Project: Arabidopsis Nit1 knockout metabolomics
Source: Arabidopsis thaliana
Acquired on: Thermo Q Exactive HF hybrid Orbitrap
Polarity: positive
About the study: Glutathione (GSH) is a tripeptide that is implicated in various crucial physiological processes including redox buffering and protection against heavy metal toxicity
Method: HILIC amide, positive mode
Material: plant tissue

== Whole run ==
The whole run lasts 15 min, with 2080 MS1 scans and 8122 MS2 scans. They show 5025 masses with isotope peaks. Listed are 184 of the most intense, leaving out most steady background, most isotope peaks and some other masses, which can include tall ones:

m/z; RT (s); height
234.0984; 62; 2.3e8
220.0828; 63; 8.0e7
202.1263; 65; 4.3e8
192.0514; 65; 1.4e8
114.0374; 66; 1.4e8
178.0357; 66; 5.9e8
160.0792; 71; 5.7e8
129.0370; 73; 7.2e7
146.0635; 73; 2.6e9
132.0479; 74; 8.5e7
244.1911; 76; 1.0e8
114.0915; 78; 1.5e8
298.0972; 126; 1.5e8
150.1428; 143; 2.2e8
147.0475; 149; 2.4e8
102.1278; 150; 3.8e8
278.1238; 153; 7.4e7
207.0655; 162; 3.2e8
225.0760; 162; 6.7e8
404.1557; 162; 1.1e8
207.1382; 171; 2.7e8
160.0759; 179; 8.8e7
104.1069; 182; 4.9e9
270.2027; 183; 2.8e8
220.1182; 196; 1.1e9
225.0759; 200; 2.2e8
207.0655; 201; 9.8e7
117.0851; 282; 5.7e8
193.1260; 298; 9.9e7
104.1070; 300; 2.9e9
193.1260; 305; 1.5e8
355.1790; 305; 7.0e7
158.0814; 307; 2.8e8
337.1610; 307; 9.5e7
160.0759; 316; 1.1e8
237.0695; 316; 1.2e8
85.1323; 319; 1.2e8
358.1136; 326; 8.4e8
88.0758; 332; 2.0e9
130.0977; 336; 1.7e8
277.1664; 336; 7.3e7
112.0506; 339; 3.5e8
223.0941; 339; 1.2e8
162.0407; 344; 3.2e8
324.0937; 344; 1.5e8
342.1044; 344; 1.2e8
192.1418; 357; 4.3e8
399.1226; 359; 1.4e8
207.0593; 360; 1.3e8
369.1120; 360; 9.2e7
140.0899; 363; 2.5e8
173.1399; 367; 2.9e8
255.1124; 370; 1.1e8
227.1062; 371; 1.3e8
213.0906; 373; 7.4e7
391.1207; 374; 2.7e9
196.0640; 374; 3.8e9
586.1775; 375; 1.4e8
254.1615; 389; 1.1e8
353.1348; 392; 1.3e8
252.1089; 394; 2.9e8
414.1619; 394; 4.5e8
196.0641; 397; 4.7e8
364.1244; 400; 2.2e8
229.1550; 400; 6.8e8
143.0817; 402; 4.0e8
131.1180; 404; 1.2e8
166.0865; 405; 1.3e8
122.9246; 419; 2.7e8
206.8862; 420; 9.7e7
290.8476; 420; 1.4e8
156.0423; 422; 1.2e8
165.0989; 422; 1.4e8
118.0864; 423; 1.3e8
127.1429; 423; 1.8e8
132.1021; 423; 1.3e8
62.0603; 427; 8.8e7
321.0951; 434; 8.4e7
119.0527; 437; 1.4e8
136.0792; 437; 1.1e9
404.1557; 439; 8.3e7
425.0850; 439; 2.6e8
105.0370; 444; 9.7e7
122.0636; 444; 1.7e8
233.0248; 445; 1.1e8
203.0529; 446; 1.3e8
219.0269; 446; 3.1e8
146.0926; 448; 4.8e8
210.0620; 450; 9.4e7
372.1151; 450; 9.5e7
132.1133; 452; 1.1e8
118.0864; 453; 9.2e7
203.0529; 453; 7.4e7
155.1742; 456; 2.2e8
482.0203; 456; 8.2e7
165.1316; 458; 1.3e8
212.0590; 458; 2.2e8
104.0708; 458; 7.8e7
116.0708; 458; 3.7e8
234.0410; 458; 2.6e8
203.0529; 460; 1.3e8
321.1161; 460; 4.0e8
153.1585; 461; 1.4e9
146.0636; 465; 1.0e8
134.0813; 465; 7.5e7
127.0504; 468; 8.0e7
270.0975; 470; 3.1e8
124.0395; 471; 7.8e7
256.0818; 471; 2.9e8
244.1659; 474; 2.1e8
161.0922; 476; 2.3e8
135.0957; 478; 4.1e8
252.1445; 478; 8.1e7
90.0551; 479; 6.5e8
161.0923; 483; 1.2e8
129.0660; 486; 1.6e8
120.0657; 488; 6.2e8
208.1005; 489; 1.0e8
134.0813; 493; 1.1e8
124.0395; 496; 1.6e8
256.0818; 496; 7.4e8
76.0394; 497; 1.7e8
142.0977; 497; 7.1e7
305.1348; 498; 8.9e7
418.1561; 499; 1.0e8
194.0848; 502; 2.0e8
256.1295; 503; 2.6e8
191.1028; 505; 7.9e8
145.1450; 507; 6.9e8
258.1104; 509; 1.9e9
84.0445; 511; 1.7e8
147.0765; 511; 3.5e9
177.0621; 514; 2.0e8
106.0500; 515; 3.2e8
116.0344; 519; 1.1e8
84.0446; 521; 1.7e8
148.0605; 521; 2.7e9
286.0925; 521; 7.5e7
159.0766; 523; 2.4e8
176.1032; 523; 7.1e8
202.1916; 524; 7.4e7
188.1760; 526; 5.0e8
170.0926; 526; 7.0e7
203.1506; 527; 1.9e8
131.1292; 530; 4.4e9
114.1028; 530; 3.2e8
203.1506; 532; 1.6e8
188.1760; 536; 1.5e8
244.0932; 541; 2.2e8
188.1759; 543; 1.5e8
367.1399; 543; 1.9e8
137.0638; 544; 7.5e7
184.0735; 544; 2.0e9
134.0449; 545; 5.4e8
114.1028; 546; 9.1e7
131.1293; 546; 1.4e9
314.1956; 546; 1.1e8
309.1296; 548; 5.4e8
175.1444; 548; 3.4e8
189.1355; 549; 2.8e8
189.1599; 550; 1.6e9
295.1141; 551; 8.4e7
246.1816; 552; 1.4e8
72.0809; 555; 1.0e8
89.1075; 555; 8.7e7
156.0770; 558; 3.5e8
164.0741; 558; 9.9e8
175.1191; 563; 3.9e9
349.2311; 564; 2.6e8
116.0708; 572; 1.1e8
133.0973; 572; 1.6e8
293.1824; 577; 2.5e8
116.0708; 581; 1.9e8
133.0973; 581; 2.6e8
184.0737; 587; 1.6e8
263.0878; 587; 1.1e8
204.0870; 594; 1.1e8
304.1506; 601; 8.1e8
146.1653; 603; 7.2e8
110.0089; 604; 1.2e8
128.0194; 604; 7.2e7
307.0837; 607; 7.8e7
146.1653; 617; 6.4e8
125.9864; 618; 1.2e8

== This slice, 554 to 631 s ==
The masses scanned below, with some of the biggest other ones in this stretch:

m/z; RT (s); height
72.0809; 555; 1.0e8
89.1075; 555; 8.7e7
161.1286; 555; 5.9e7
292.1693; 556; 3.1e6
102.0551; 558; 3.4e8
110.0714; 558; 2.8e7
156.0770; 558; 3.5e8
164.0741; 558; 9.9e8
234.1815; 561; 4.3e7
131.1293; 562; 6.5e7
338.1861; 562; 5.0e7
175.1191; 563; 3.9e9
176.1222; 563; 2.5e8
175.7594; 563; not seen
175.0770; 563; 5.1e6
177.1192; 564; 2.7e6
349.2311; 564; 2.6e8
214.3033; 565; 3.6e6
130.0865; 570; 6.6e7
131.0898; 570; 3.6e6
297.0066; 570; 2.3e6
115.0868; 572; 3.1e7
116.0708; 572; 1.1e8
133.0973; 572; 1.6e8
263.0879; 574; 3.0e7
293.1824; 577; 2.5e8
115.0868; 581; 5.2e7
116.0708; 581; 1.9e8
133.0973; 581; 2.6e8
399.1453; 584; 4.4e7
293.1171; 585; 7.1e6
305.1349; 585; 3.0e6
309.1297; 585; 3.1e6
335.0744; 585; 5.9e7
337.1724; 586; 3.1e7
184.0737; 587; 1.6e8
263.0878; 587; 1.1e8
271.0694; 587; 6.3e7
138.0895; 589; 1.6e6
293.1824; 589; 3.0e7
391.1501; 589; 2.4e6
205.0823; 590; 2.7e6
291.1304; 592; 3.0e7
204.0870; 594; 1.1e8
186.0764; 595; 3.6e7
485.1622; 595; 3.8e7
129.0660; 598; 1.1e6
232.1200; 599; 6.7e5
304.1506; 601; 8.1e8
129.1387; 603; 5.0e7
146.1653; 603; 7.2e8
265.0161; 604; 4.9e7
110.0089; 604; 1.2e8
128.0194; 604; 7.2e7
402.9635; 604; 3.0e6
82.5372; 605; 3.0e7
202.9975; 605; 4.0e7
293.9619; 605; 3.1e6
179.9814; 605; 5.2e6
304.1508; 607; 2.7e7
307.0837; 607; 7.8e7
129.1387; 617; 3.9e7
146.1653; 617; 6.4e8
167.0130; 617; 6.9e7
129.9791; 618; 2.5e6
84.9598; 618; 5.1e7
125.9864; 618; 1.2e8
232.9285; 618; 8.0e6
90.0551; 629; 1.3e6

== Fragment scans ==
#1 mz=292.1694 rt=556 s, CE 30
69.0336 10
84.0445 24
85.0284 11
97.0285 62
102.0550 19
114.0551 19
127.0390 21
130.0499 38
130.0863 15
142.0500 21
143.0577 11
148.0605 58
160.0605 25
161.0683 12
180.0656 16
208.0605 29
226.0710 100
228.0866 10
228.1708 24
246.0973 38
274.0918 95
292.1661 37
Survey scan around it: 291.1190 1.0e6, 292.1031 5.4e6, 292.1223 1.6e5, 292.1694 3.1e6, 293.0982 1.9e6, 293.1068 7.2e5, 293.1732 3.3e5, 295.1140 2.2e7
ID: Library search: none. No confident formula. By mass alone: 130.0863 C6H12NO2+, 130.0499 C5H8NO3+, 114.0551 C5H8NO2+, 102.0550 C4H8NO2+, 84.0445 C4H6NO+. The spectrum may be mixed.

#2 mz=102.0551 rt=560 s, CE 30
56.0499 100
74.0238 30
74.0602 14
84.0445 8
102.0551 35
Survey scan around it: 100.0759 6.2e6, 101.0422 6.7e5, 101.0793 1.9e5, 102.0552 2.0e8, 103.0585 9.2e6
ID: [M+H]+ of C4H7NO2; a weak lead is Homoserine lactone, NC1CCOC1=O or something close to it. (p = 0.53). Class: Carboxylic acids and derivatives.
Chance of each structure: 0.36 Homoserine lactone, NC1CCOC1=O as [M+H]+; 0.04 Homoserine, NC(CCO)C(=O)O as [M+H-H2O]+; 0.60 none of these

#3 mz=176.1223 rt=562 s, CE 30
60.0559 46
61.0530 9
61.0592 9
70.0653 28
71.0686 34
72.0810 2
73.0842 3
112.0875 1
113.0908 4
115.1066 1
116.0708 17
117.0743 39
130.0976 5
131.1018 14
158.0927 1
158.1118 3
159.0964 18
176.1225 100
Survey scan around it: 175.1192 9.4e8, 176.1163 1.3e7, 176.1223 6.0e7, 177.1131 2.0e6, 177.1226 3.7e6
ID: Ion formula C6H15N4O2+; adduct and structure open. What was isolated is the M+1 isotope of that ion.

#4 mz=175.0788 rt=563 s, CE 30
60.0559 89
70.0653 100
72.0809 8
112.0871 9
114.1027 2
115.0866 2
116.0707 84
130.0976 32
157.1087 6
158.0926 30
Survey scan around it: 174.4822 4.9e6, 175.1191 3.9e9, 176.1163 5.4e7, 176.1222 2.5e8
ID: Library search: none. No confident formula. By mass alone: 130.0976 C5H12N3O+, 112.0871 C5H10N3+. The spectrum may be mixed.

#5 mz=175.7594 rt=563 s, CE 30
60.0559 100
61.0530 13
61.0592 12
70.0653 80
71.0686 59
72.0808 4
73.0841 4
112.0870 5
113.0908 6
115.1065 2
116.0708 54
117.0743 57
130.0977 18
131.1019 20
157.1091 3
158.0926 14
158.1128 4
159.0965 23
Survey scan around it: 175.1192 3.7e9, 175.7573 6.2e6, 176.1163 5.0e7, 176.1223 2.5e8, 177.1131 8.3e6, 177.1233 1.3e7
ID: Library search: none. No confident formula. The spectrum may be mixed.

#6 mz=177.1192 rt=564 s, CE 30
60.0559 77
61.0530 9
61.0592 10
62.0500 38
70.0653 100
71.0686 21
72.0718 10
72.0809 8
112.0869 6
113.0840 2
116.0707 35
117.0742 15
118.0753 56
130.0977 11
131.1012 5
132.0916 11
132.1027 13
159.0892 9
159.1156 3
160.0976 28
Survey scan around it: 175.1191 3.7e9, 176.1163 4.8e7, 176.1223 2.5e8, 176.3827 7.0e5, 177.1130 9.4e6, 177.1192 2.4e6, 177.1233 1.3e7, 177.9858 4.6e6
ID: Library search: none. No confident formula. The spectrum may be mixed.

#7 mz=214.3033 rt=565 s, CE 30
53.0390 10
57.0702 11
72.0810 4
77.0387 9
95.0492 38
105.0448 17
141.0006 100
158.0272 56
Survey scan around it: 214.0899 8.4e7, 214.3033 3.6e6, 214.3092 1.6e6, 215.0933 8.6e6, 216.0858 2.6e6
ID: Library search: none. No confident formula. The spectrum may be mixed.

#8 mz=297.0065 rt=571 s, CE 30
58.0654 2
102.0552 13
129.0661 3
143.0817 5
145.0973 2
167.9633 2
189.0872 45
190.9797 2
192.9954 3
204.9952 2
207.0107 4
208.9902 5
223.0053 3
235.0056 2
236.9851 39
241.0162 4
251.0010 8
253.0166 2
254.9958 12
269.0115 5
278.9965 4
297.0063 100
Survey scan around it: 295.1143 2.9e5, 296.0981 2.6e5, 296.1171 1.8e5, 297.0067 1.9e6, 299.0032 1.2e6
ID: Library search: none. No confident formula. Mass differences fit CO to 269.0115, C2H2O to 254.9958, CH2O2 to 251.0010, C2H4O2 to 236.9851.

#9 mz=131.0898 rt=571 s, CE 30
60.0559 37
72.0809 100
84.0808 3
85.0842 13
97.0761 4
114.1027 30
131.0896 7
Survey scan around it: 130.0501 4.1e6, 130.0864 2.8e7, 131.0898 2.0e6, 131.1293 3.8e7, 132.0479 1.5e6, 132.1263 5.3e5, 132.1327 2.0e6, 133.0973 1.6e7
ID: [M+H]+ of C6H11NO2; best candidate, uncertain: Pipecolic acid, O=C(O)C1CCCCN1. What was isolated is the M+1 isotope of that ion. (p = 0.65) The spectrum may be mixed.

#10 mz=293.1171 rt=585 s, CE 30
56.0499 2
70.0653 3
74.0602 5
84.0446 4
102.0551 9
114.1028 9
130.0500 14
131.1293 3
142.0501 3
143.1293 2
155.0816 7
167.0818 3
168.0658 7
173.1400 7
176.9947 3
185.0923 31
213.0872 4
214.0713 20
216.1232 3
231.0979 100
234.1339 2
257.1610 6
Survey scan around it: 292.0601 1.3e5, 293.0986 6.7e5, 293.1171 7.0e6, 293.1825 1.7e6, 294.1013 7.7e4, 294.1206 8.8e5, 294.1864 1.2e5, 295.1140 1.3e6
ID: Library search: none. Candidate ion formulas, none certain: C11H21N2O5S+, score 0.58. If right, neutral C11H20N2O5S, [M+H]+. By mass alone: 155.0816 C7H11N2O2+, 130.0500 C5H8NO3+, 102.0551 C4H8NO2+, 74.0602 C3H8NO+.

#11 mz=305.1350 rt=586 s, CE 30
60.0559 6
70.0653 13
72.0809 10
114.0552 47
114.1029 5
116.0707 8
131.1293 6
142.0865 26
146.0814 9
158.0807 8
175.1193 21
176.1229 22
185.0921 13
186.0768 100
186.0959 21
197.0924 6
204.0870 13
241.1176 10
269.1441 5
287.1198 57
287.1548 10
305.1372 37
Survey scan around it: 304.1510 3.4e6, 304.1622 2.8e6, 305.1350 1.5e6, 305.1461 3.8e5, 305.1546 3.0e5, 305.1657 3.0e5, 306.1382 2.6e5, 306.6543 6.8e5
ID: [M+H]+ of C12H20N2O7; a weak lead is Deoxymugineic acid (DMA), O=C(O)C(O)CCNC(CCN1CCC1C(=O)O)C(=O)O or something close to it. (p = 0.57).
Chance of each structure for C12H20N2O7 [M+H]+: 0.41 Deoxymugineic acid (DMA), O=C(O)C(O)CCNC(CCN1CCC1C(=O)O)C(=O)O; 0.59 none of these

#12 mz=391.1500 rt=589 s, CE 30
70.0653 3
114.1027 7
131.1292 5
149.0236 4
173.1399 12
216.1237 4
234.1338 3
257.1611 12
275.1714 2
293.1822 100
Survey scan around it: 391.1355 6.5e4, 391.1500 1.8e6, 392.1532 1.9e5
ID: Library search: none. No confident formula. By mass alone: 173.1399 C7H17N4O+, 114.1027 C5H12N3+.

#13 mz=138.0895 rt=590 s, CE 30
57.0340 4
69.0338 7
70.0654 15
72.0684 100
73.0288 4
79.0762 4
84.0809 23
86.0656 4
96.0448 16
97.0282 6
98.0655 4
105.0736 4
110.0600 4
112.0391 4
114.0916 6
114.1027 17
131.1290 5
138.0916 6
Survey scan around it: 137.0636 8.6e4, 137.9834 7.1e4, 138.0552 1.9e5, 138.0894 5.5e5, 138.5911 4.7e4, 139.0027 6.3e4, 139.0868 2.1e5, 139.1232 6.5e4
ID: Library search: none. No confident formula. By mass alone: 114.0916 C6H12NO+, 84.0809 C5H10N+, 70.0654 C4H8N+.

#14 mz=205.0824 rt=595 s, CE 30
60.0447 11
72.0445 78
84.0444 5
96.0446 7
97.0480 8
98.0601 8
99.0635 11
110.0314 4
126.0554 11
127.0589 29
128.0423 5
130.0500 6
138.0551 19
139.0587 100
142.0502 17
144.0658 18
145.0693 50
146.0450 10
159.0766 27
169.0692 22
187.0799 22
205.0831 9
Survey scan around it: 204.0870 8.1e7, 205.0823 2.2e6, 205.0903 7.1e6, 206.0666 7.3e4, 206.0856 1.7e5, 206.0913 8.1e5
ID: Best ion formula, uncertain: C7H13N2O5+. The spectrum may be mixed.

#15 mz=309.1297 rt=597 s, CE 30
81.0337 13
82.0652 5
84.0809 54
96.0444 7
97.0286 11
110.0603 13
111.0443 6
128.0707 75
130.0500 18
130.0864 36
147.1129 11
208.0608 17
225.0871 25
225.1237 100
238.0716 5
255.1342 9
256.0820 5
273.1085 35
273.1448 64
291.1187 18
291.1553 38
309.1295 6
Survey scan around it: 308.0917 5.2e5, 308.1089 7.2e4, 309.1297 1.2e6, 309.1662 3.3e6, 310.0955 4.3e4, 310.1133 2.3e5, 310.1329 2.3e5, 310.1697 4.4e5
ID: Likely formula C11H20N2O8 ([M+H]+, ion C11H21N2O8+). (p = 0.99) The spectrum may be mixed.
Chance of each structure for C11H20N2O8 [M+H]+: 0.48 NC(=O)CCC(NCC(=O)C(O)C(O)C(O)CO)C(=O)O; 0.52 none of these

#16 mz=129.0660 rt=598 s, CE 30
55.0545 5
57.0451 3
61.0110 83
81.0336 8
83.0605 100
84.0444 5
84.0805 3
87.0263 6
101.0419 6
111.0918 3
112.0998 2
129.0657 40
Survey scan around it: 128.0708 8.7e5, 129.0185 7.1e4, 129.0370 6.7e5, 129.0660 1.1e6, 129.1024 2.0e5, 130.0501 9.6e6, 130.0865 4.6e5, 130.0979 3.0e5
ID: Likely formula C5H8N2O2 ([M+H]+, ion C5H9N2O2+). (p = 0.72).
Chance of each structure for C5H8N2O2 [M+H]+: 0.13 2-Amino-4-cyanobutanoic acid, N#CCCC(N)C(=O)O; 0.10 5-amino-3,4-dihydro-2H-pyrrole-2-carboxylic acid, NC1=NC(C(=O)O)CC1; 0.07 N=C1CNC(C(=O)O)C1 (in silico); 0.70 none of these

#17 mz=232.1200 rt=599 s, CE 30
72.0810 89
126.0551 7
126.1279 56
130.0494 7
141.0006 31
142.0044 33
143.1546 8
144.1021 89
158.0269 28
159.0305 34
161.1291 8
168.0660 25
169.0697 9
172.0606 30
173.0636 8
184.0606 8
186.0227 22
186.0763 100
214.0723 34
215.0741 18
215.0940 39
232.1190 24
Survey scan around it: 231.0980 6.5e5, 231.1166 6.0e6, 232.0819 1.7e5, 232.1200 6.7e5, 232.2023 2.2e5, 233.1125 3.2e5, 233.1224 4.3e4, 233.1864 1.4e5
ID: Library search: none. No confident formula. Mass differences fit NH3 to 215.0940. By mass alone: 172.0606 C7H10NO4+, 144.1021 C7H14NO2+, 143.1546 C8H19N2+, 126.1279 C8H16N+, 72.0810 C4H10N+.

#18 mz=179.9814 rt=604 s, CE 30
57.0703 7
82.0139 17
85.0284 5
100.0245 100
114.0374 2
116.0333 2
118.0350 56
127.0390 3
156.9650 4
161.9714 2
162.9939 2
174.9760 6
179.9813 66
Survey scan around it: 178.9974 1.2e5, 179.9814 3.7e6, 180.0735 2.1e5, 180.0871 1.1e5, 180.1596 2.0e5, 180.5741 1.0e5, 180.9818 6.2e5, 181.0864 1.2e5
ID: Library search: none. No confident formula. Mass differences fit SO3 to 100.0245.

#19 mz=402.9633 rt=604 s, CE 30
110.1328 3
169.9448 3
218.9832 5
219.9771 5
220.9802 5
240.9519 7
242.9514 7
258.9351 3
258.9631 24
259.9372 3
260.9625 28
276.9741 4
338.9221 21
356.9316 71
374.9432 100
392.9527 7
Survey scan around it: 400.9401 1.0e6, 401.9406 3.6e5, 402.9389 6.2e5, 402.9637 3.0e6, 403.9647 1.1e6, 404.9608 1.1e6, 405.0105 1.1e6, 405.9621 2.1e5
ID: Likely inorganic or metal-containing ion. (p = 0.65)

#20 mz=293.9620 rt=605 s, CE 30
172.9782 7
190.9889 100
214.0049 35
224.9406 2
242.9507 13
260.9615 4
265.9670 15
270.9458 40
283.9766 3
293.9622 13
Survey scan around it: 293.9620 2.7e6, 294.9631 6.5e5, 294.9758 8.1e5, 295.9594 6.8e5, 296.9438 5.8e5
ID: Likely inorganic or metal-containing ion. (p = 0.80)

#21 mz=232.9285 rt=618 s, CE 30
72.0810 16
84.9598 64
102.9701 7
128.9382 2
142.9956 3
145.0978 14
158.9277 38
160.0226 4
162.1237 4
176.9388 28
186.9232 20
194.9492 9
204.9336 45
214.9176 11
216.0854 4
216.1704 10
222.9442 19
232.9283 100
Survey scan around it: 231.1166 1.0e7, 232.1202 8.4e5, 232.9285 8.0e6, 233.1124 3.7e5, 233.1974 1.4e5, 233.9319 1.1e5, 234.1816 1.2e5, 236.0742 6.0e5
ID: Likely inorganic or metal-containing ion. (p = 0.80)

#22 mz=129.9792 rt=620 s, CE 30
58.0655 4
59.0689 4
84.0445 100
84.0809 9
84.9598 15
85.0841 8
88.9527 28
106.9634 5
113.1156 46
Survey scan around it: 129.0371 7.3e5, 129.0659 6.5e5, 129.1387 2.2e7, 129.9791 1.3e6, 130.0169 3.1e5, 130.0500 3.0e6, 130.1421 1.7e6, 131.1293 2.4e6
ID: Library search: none. No confident formula. The spectrum may be mixed.

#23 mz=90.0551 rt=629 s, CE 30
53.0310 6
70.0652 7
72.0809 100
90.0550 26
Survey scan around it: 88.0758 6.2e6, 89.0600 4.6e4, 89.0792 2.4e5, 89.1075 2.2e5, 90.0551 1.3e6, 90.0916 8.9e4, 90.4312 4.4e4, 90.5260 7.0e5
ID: Ion formula C3H8NO2+; adduct and structure open. A better scan would help confirm this. Much of the strong signal is not assigned to this ion.

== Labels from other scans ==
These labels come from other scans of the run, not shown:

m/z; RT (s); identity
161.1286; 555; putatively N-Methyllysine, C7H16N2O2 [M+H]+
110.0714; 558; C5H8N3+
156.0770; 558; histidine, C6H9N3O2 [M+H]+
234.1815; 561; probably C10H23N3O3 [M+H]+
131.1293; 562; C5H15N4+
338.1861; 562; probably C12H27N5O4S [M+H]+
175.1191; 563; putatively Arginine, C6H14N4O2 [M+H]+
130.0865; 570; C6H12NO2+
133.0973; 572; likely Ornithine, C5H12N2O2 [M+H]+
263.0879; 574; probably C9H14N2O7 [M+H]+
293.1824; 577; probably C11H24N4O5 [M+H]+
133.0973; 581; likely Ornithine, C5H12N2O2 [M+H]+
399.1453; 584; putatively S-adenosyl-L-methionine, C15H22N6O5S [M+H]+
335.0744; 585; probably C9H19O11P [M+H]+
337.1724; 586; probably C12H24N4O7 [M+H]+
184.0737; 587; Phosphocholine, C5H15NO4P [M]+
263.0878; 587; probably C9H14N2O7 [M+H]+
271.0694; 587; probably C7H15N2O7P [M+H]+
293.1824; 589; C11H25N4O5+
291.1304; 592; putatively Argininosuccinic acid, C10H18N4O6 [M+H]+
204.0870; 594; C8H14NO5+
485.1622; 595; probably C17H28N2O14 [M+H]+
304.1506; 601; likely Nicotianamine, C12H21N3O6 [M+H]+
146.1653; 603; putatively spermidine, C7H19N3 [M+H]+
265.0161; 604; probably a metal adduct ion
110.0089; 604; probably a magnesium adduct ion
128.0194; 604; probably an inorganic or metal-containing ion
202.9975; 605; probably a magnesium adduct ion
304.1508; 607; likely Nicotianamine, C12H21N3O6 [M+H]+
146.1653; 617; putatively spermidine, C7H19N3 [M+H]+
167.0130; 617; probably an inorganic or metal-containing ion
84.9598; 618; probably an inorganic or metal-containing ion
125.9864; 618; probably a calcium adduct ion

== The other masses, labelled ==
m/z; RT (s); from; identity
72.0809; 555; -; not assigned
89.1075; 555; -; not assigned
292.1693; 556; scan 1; not assigned
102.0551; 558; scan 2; tentatively Homoserine lactone or an isomer, C4H7NO2 [M+H]+
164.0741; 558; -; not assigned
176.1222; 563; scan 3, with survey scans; probably an isotope peak of 175.1191
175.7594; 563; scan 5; not assigned
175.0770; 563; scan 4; not assigned
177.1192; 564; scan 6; not assigned
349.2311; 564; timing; probably [2M+H]+ of the molecule that gives 175.1191 (putatively Arginine)
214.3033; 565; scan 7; not assigned
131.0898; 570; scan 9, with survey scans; probably an isotope peak of 130.0865
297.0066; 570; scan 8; not assigned
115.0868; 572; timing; probably [M+H-H2O]+ of the molecule that gives 133.0973 (likely Ornithine)
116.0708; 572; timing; probably [M+H-NH3]+ of the molecule that gives 133.0973 (likely Ornithine)
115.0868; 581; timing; probably [M+H-H2O]+ of the molecule that gives 133.0973 (likely Ornithine)
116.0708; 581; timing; probably [M+H-NH3]+ of the molecule that gives 133.0973 (likely Ornithine)
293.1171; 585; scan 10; not assigned
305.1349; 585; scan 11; tentatively Deoxymugineic acid (DMA) or an isomer, C12H20N2O7 [M+H]+
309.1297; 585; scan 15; probably C11H20N2O8 [M+H]+ (the spectrum may be mixed)
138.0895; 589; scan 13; not assigned
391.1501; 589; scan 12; not assigned
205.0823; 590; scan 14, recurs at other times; tentatively C7H13N2O5+ (the spectrum may be mixed) (perhaps background, or a peak's tail)
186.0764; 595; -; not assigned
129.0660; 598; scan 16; probably C5H8N2O2 [M+H]+
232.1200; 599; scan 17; not assigned
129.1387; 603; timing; probably [M+H-NH3]+ of the molecule that gives 146.1653 (putatively spermidine)
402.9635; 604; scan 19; probably an inorganic or metal-containing ion
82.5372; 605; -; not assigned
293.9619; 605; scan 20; probably an inorganic or metal-containing ion
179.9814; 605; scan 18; not assigned
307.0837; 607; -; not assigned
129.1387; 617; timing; probably [M+H-NH3]+ of the molecule that gives 146.1653 (putatively spermidine)
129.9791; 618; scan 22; not assigned
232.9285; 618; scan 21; probably an inorganic or metal-containing ion
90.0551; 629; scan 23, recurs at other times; probably C3H8NO2+ (the spectrum may be mixed) (perhaps background, or a peak's tail)

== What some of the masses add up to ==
- At 563 s, 2 masses probably come from one molecule, putatively Arginine (C6H14N4O2): 175.1191 [M+H]+ and 349.2311 [2M+H]+.
- At 572 s, 3 masses probably come from one molecule, likely Ornithine (C5H12N2O2): 133.0973 [M+H]+, 115.0868 [M+H-H2O]+ and 116.0708 [M+H-NH3]+.
- At 581 s, 3 masses probably come from one molecule, likely Ornithine (C5H12N2O2): 133.0973 [M+H]+, 115.0868 [M+H-H2O]+ and 116.0708 [M+H-NH3]+.
- At 603 s, 2 masses probably come from one molecule, putatively spermidine (C7H19N3): 146.1653 [M+H]+ and 129.1387 [M+H-NH3]+.
- At 617 s, 2 masses probably come from one molecule, putatively spermidine (C7H19N3): 146.1653 [M+H]+ and 129.1387 [M+H-NH3]+.